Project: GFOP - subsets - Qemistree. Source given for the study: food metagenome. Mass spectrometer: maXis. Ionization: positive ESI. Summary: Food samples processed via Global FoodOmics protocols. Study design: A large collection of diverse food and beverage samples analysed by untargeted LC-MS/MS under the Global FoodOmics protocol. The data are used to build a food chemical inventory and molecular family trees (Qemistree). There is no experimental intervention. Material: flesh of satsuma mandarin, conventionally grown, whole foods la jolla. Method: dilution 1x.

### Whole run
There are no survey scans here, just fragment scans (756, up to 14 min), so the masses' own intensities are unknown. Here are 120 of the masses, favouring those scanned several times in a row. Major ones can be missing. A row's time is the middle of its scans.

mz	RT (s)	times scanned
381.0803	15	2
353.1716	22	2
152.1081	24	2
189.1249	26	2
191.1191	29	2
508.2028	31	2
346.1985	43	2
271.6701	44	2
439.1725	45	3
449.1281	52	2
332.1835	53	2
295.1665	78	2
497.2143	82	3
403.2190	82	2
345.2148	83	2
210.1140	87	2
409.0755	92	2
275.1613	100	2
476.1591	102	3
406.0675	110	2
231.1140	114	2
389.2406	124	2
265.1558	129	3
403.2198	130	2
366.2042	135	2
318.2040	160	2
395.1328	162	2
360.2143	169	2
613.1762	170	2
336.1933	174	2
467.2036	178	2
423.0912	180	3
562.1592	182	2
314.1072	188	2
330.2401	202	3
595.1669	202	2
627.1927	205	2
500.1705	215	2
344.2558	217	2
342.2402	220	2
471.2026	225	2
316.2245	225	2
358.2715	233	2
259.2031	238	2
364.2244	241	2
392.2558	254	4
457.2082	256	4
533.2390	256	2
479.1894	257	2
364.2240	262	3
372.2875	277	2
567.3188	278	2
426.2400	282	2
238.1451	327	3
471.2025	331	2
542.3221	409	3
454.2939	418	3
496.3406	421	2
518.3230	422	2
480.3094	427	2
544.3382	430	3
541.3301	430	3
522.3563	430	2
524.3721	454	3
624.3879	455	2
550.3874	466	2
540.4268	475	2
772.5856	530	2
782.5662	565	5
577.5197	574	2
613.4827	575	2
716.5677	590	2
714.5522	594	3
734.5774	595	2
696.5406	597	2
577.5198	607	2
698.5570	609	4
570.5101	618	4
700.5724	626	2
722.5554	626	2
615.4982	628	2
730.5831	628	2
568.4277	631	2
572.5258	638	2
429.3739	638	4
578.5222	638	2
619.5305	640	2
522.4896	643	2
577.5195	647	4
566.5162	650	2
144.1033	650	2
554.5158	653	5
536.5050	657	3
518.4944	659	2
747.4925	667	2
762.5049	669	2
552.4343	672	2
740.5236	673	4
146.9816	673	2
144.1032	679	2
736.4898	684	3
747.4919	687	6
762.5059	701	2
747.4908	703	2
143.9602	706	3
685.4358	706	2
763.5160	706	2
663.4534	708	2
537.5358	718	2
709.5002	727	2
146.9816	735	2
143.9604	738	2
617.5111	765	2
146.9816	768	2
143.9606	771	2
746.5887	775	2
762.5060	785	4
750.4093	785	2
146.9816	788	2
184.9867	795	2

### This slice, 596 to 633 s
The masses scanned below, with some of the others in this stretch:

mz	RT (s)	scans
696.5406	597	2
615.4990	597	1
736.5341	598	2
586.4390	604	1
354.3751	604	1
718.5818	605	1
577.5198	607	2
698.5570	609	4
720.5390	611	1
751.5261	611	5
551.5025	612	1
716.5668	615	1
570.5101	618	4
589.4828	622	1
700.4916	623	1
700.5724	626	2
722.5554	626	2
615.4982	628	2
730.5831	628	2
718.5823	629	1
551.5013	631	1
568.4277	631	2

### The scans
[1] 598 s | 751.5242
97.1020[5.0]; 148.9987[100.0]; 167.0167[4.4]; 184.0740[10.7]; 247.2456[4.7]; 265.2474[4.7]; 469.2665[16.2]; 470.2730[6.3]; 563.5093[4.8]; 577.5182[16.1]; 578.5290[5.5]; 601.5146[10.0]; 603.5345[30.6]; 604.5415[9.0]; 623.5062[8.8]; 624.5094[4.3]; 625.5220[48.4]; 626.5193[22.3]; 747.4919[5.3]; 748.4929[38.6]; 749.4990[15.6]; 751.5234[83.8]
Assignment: Likely formula C41H77O8P ([M+Na]+, ion C41H77NaO8P+). Confidence 0.95.
Peak assignments: 97.1020 C7H13+ | 148.9987 C2H7NaO4P+ | 247.2456 C18H31+ | 751.5234 precursor

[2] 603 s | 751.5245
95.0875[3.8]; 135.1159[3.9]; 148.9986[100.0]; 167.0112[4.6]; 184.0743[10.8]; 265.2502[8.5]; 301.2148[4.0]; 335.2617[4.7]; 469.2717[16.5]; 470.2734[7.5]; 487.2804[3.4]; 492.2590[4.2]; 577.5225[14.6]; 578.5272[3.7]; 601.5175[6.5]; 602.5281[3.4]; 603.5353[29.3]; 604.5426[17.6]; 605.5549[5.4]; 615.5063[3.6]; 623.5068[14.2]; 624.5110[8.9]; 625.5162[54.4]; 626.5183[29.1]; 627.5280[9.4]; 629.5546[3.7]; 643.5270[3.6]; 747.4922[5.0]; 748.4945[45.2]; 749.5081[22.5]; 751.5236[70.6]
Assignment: Likely formula C41H77O8P ([M+Na]+, ion C41H77NaO8P+). Confidence 0.98. Likely class: Glycerophospholipids.
Peak assignments: 148.9986 C2H7NaO4P+ | 265.2502 C16H34NaO+ | 751.5236 precursor

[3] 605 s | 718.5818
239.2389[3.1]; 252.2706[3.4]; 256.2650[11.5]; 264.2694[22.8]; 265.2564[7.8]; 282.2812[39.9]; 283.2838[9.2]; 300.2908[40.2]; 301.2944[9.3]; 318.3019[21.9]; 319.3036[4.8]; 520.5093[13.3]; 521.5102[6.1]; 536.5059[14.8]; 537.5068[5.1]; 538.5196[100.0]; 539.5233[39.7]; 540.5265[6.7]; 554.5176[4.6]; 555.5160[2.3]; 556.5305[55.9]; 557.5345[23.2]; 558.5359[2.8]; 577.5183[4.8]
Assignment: Likely formula C40H79NO9 ([M+H]+, ion C40H80NO9+). Confidence 0.98. Likely class: Fatty Acyls.
Peak assignments: 256.2650 C16H34NO+ | 264.2694 C18H34N+ | 265.2564 C18H33O+ | 282.2812 C18H36NO+ | 300.2908 C18H38NO2+ | 318.3019 C18H40NO3+ | 520.5093 C34H66NO2+ | 536.5059 C34H66NO3+ | 538.5196 C34H68NO3+ | 554.5176 C34H68NO4+ | 556.5305 C34H70NO4+ | 577.5183 C37H69O4+

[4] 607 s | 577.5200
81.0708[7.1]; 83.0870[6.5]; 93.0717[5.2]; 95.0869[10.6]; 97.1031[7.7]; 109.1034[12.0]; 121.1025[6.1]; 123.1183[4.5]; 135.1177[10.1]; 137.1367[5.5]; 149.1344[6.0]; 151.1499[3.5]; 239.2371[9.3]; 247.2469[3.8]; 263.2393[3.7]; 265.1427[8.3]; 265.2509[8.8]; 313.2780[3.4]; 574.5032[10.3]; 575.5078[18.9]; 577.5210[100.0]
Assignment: Composition C37H69O4+; not identified further. Confidence 0.99.
Peak assignments: 81.0708 C6H9+ | 83.0870 C6H11+ | 93.0717 C7H9+ | 95.0869 C7H11+ | 97.1031 C7H13+ | 109.1034 C8H13+ | 121.1025 C9H13+ | 123.1183 C9H15+ | 135.1177 C10H15+ | 149.1344 C11H17+ | 151.1499 C11H19+ | 239.2371 C16H31O+ | 263.2393 C18H31O+ | 313.2780 C19H37O3+ | 577.5210 precursor

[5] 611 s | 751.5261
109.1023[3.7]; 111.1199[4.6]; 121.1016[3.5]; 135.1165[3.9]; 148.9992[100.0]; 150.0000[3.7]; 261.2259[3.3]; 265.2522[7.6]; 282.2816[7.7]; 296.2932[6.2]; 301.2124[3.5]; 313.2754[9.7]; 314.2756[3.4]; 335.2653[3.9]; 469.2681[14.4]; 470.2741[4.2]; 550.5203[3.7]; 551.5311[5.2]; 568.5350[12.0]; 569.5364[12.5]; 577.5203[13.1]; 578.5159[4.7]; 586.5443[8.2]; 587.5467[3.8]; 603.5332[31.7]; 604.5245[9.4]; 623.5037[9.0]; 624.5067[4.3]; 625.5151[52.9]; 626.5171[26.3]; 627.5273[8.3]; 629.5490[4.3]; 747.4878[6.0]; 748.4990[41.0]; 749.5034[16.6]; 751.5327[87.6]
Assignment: Likely formula C41H77O8P ([M+Na]+, ion C41H77NaO8P+). Confidence 0.94.
Peak assignments: 148.9992 C2H7NaO4P+ | 313.2754 C19H37O3+ | 469.2681 C23H43NaO6P+ | 751.5327 precursor

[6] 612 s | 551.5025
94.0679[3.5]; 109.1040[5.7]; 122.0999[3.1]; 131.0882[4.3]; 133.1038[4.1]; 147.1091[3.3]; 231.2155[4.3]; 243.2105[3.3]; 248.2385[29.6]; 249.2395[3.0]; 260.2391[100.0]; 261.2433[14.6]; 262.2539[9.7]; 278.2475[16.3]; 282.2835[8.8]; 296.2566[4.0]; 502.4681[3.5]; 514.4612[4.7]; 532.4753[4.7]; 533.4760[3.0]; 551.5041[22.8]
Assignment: Composition C35H67O4+; not identified further. A better scan would help confirm this. Confidence 0.90.
Peak assignments: 131.0882 C10H11+ | 133.1038 C10H13+ | 551.5041 precursor

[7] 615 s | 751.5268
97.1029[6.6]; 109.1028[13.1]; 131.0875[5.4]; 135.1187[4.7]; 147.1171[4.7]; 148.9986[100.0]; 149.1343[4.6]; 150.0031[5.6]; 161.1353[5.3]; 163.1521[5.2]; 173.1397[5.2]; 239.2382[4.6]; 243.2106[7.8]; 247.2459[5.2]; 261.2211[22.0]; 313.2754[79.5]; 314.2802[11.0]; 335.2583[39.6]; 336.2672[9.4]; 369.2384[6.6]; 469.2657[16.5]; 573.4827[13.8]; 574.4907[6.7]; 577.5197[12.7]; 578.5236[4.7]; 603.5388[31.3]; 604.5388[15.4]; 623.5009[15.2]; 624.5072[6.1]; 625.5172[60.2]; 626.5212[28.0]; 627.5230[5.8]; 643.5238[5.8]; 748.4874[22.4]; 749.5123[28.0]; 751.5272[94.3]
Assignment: Likely formula C41H77O8P ([M+Na]+, ion C41H77NaO8P+). A better scan would help confirm this. Confidence 0.91.
Peak assignments: 97.1029 C7H13+ | 109.1028 C8H13+ | 131.0875 C10H11+ | 135.1187 C10H15+ | 148.9986 C2H7NaO4P+ | 149.1343 C11H17+ | 161.1353 C12H17+ | 239.2382 C16H31O+ | 247.2459 C18H31+ | 313.2754 C19H37O3+ | 751.5272 precursor

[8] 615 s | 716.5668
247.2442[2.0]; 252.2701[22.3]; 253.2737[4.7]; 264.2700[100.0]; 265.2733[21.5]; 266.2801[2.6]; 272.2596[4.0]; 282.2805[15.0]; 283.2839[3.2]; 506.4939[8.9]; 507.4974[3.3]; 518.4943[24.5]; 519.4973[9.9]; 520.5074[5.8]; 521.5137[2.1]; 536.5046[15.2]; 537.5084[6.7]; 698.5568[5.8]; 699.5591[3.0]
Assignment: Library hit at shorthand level: HexCer 34:1;O3 | C40H77NO9 | [M+H]+.
Peak assignments: 247.2442 C18H31+ | 252.2701 C17H34N+ | 264.2700 C18H34N+ | 272.2596 C16H34NO2+ | 282.2805 C18H36NO+ | 506.4939 C33H64NO2+ | 536.5046 C34H66NO3+ | 698.5568 C40H76NO8+

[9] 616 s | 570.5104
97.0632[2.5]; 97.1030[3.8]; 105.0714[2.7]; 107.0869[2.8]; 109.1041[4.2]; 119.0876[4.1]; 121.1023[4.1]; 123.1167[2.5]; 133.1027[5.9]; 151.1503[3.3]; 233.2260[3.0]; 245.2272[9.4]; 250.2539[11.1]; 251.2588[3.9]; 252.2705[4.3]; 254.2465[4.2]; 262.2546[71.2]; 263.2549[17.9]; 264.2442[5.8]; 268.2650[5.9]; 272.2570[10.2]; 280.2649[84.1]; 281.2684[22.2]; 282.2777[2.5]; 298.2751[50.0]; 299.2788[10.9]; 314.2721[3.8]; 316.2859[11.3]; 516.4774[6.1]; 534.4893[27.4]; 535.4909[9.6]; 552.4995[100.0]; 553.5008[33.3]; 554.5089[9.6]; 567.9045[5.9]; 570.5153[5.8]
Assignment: Likely formula C34H67NO5 ([M+H]+, ion C34H68NO5+). Confidence 0.99.
Peak assignments: 119.0876 C9H11+ | 121.1023 C9H13+ | 133.1027 C10H13+ | 245.2272 C18H29+ | 250.2539 C17H32N+ | 252.2705 C17H34N+ | 262.2546 C18H32N+ | 268.2650 C17H34NO+ | 280.2649 C18H34NO+ | 298.2751 C18H36NO2+ | 316.2859 C18H38NO3+ | 534.4893 C34H64NO3+ | 552.4995 C34H66NO4+ | 570.5153 precursor

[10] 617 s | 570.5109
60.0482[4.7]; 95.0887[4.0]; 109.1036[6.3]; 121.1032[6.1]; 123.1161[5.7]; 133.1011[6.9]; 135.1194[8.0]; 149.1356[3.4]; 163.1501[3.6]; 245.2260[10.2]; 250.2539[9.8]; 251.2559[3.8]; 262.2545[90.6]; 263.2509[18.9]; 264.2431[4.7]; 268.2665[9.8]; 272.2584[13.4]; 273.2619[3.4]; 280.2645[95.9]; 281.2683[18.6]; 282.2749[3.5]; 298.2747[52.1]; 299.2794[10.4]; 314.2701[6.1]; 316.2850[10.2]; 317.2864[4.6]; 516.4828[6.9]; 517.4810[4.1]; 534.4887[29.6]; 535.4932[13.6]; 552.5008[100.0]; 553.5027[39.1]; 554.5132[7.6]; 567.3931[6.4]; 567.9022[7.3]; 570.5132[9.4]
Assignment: Likely formula C34H67NO5 ([M+H]+, ion C34H68NO5+). Confidence 0.99.
Peak assignments: 109.1036 C8H13+ | 121.1032 C9H13+ | 133.1011 C10H13+ | 135.1194 C10H15+ | 245.2260 C18H29+ | 250.2539 C17H32N+ | 262.2545 C18H32N+ | 268.2665 C17H34NO+ | 272.2584 C16H34NO2+ | 280.2645 C18H34NO+ | 298.2747 C18H36NO2+ | 314.2701 C18H36NO3+ | 316.2850 C18H38NO3+ | 516.4828 C34H62NO2+ | 534.4887 C34H64NO3+ | 552.5008 C34H66NO4+ | 570.5132 precursor

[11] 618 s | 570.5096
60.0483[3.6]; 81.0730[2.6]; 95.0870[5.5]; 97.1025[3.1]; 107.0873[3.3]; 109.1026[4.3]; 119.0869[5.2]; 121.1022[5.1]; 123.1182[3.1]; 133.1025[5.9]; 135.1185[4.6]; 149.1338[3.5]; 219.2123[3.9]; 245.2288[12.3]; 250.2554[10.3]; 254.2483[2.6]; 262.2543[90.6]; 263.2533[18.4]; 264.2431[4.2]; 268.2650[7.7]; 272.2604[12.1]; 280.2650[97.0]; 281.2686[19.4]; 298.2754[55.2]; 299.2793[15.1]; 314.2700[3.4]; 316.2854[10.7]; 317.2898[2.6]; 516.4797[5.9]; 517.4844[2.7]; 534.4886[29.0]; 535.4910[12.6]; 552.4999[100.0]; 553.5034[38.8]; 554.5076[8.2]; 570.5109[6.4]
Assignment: Likely formula C34H67NO5 ([M+H]+, ion C34H68NO5+). Confidence 0.99.
Peak assignments: 95.0870 C7H11+ | 109.1026 C8H13+ | 119.0869 C9H11+ | 121.1022 C9H13+ | 133.1025 C10H13+ | 135.1185 C10H15+ | 245.2288 C18H29+ | 250.2554 C17H32N+ | 262.2543 C18H32N+ | 268.2650 C17H34NO+ | 272.2604 C16H34NO2+ | 280.2650 C18H34NO+ | 298.2754 C18H36NO2+ | 316.2854 C18H38NO3+ | 516.4797 C34H62NO2+ | 534.4886 C34H64NO3+ | 552.4999 C34H66NO4+ | 570.5109 precursor

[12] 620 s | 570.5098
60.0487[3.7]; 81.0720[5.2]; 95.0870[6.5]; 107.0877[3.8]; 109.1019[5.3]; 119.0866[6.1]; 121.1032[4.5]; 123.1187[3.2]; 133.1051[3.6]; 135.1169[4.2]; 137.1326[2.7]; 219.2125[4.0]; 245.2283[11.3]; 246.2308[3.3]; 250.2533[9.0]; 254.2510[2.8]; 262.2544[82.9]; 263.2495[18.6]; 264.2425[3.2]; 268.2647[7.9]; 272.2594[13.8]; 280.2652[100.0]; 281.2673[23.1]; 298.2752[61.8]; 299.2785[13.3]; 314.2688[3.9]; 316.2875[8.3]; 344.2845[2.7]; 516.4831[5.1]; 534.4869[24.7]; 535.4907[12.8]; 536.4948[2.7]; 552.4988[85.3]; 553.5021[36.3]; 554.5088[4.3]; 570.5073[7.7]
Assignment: Likely formula C34H67NO5 ([M+H]+, ion C34H68NO5+). Confidence 0.99.
Peak assignments: 81.0720 C6H9+ | 95.0870 C7H11+ | 109.1019 C8H13+ | 119.0866 C9H11+ | 121.1032 C9H13+ | 135.1169 C10H15+ | 219.2125 C16H27+ | 245.2283 C18H29+ | 250.2533 C17H32N+ | 262.2544 C18H32N+ | 268.2647 C17H34NO+ | 272.2594 C16H34NO2+ | 280.2652 C18H34NO+ | 298.2752 C18H36NO2+ | 316.2875 C18H38NO3+ | 516.4831 C34H62NO2+ | 552.4988 C34H66NO4+ | 570.5073 precursor

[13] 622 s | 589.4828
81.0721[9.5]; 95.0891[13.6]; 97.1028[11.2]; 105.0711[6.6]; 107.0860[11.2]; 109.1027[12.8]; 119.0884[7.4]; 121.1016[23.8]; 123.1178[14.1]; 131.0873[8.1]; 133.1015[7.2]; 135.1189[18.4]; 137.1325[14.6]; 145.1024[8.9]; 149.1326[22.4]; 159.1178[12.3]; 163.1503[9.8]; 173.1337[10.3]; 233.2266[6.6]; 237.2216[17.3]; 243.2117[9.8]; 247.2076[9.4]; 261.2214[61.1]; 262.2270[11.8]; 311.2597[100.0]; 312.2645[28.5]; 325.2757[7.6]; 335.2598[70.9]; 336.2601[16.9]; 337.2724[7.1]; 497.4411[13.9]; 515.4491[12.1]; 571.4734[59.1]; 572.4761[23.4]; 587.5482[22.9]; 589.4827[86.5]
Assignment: Likely formula C37H64O5 ([M+H]+, ion C37H65O5+). A better scan would help confirm this. Confidence 0.90.
Peak assignments: 81.0721 C6H9+ | 97.1028 C7H13+ | 105.0711 C8H9+ | 107.0860 C8H11+ | 109.1027 C8H13+ | 121.1016 C9H13+ | 123.1178 C9H15+ | 131.0873 C10H11+ | 133.1015 C10H13+ | 135.1189 C10H15+ | 137.1325 C10H17+ | 145.1024 C11H13+ | 149.1326 C11H17+ | 159.1178 C12H15+ | 163.1503 C12H19+ | 173.1337 C13H17+ | 233.2266 C17H29+ | 237.2216 C16H29O+ | 243.2117 C18H27+ | 247.2076 C17H27O+ | 261.2214 C18H29O+ | 311.2597 C19H35O3+ | 325.2757 C20H37O3+ | 335.2598 C21H35O3+ | 497.4411 C34H57O2+ | 515.4491 C34H59O3+ | 571.4734 C37H63O4+ | 589.4827 precursor

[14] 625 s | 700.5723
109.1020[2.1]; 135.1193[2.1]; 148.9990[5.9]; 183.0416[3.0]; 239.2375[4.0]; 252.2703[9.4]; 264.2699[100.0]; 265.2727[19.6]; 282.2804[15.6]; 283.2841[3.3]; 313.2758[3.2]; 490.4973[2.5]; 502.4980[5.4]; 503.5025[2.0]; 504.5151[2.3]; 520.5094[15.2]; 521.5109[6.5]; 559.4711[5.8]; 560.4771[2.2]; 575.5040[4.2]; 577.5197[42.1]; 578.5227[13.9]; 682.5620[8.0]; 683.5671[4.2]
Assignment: Level 3: HexCer 18:1;O2/16:0 | C40H77NO8 | [M+H]+.
Peak assignments: 239.2375 C16H31O+ | 252.2703 C17H34N+ | 264.2699 C18H34N+ | 282.2804 C18H36NO+ | 502.4980 C34H64NO+ | 520.5094 C34H66NO2+ | 575.5040 C37H67O4+ | 577.5197 C37H69O4+ | 682.5620 C40H76NO7+

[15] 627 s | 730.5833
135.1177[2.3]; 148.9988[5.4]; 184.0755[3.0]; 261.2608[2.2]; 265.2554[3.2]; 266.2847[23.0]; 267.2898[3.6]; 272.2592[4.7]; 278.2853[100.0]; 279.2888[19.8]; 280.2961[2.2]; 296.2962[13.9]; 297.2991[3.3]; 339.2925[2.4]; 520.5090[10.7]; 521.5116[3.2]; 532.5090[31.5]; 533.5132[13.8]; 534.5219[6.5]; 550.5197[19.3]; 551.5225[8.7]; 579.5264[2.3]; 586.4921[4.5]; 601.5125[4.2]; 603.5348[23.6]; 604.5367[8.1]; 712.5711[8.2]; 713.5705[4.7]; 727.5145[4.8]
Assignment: Likely the lipid HexCer 35:1;O3 (C41H79NO9, [M+H]+). Confidence 0.85.
Peak assignments: 266.2847 C18H36N+ | 272.2592 C16H34NO2+ | 278.2853 C19H36N+ | 296.2962 C19H38NO+ | 520.5090 C34H66NO2+ | 532.5090 C35H66NO2+ | 550.5197 C35H68NO3+ | 601.5125 C35H69O7+ | 603.5348 C39H71O4+ | 712.5711 C41H78NO8+

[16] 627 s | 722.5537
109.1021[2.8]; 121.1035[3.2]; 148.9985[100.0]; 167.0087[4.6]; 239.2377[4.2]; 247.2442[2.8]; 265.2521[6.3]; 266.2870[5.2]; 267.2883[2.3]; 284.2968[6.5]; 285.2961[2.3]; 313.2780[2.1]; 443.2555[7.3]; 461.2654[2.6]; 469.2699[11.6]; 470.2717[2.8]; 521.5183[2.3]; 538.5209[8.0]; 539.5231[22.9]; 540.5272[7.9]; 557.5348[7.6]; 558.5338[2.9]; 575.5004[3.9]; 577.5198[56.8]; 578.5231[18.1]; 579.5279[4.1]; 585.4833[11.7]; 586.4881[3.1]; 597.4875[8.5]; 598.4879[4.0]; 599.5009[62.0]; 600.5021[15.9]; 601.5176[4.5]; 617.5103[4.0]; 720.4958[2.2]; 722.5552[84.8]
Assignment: Elutes with scan 14, and the two masses fit one molecule, C40H77NO8, as [M+H]+ there and [M+Na]+ here. Going by this scan only: Ion formula probably C42H76NO8+. A better scan would help confirm this. Confidence 0.71.
Peak assignments: 239.2377 C16H31O+ | 265.2521 C18H33O+ | 266.2870 C18H36N+ | 284.2968 C18H38NO+ | 538.5209 C34H68NO3+ | 539.5231 C38H67O+ | 557.5348 C38H69O2+ | 577.5198 C37H69O4+ | 597.4875 C39H65O4+ | 722.5552 precursor

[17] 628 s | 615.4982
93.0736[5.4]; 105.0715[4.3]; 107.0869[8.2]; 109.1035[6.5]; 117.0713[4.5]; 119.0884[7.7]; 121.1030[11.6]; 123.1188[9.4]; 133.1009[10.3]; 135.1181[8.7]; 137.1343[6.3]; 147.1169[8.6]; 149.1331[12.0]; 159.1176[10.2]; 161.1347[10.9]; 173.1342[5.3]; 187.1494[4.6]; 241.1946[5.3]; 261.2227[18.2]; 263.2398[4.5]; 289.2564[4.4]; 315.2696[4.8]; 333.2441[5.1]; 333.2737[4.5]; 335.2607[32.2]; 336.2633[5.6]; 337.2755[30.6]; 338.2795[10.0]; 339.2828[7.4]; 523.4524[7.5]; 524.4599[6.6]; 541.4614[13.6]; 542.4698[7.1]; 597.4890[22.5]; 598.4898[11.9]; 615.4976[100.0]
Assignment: Ion formula probably C39H67O5+.
Peak assignments: 105.0715 C8H9+ | 107.0869 C8H11+ | 109.1035 C8H13+ | 117.0713 C9H9+ | 121.1030 C9H13+ | 123.1188 C9H15+ | 133.1009 C10H13+ | 135.1181 C10H15+ | 137.1343 C10H17+ | 147.1169 C11H15+ | 149.1331 C11H17+ | 159.1176 C12H15+ | 161.1347 C12H17+ | 173.1342 C13H17+ | 187.1494 C14H19+ | 241.1946 C18H25+ | 261.2227 C18H29O+ | 263.2398 C18H31O+ | 289.2564 C20H33O+ | 315.2696 C22H35O+ | 333.2441 C21H33O3+ | 335.2607 C21H35O3+ | 337.2755 C21H37O3+ | 523.4524 C36H59O2+ | 541.4614 C36H61O3+ | 597.4890 C39H65O4+ | 615.4976 precursor

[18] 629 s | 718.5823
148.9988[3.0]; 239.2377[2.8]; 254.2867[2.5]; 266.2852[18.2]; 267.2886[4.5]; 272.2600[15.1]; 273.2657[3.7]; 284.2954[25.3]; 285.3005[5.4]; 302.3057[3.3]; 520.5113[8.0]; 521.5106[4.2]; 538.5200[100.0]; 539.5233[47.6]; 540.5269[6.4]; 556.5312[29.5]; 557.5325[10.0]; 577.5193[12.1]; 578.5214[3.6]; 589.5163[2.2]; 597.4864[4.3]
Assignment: Tentatively the lipid HexCer 34:0;O3 (C40H79NO9, [M+H]+). Confidence 0.56.
Peak assignments: 266.2852 C18H36N+ | 272.2600 C16H34NO2+ | 284.2954 C18H38NO+ | 520.5113 C34H66NO2+ | 521.5106 C38H65+ | 538.5200 C34H68NO3+ | 556.5312 C34H70NO4+ | 577.5193 C37H69O4+

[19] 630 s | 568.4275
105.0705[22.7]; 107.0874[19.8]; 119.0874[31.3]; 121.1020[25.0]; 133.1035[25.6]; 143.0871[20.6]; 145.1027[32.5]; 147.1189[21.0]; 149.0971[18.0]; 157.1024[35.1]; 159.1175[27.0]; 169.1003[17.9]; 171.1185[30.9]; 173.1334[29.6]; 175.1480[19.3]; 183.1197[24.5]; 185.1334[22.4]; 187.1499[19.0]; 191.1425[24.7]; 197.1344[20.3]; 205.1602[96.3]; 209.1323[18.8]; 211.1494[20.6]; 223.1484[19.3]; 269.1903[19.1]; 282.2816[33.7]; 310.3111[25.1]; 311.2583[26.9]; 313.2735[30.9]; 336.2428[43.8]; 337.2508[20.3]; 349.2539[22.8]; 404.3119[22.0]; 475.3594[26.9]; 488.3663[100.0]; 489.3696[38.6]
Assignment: Low-mass fragments fit 171.1185 C13H15+, 147.1189 C11H15+, 145.1027 C11H13+, 143.0871 C11H11+, 119.0874 C9H11+, 107.0874 C8H11+. No confident formula. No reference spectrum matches.

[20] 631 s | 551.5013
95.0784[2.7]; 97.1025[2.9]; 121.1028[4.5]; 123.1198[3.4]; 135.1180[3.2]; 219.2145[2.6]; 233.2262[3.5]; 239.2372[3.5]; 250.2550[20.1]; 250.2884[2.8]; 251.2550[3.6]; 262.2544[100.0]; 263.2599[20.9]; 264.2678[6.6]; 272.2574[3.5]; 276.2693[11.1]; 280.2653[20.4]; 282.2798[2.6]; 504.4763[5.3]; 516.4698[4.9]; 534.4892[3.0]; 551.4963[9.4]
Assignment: Ion formula probably C35H67O4+. A better scan would help confirm this. Some main peaks are unassigned, so the spectrum may be mixed.

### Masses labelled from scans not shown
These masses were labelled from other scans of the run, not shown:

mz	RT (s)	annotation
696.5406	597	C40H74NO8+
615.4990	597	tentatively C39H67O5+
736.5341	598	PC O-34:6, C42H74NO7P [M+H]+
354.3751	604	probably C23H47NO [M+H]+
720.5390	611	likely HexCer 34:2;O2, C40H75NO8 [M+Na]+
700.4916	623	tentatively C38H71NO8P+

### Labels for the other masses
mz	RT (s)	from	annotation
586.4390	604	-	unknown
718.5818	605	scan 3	probably C40H79NO9 [M+H]+
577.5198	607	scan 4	C37H69O4+
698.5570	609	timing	probably [M+H]+ of the molecule that gives 720.5390 (likely HexCer 34:2;O2)
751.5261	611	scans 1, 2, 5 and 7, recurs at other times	probably C41H77O8P [M+Na]+ (perhaps background, or a peak's tail)
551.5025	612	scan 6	probably C35H67O4+
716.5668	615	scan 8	putatively HexCer 34:1;O3, C40H77NO9 [M+H]+
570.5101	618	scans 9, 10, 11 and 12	probably C34H67NO5 [M+H]+
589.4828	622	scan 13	probably C37H64O5 [M+H]+
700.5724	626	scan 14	HexCer 18:1;O2/16:0, C40H77NO8 [M+H]+
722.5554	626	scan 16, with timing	tentatively C42H76NO8+, though it may just be [M+Na]+ of the molecule that gives 700.5724 (HexCer 18:1;O2/16:0)
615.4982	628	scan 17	tentatively C39H67O5+
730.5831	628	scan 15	likely HexCer 35:1;O3, C41H79NO9 [M+H]+
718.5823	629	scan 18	tentatively HexCer 34:0;O3, C40H79NO9 [M+H]+
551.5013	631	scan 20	tentatively C35H67O4+ (the spectrum may be mixed)
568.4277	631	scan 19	unknown

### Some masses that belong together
- At 611 s, 2 masses probably come from one molecule, likely HexCer 34:2;O2 (C40H75NO8): 720.5390 [M+Na]+ and 698.5570 [M+H]+.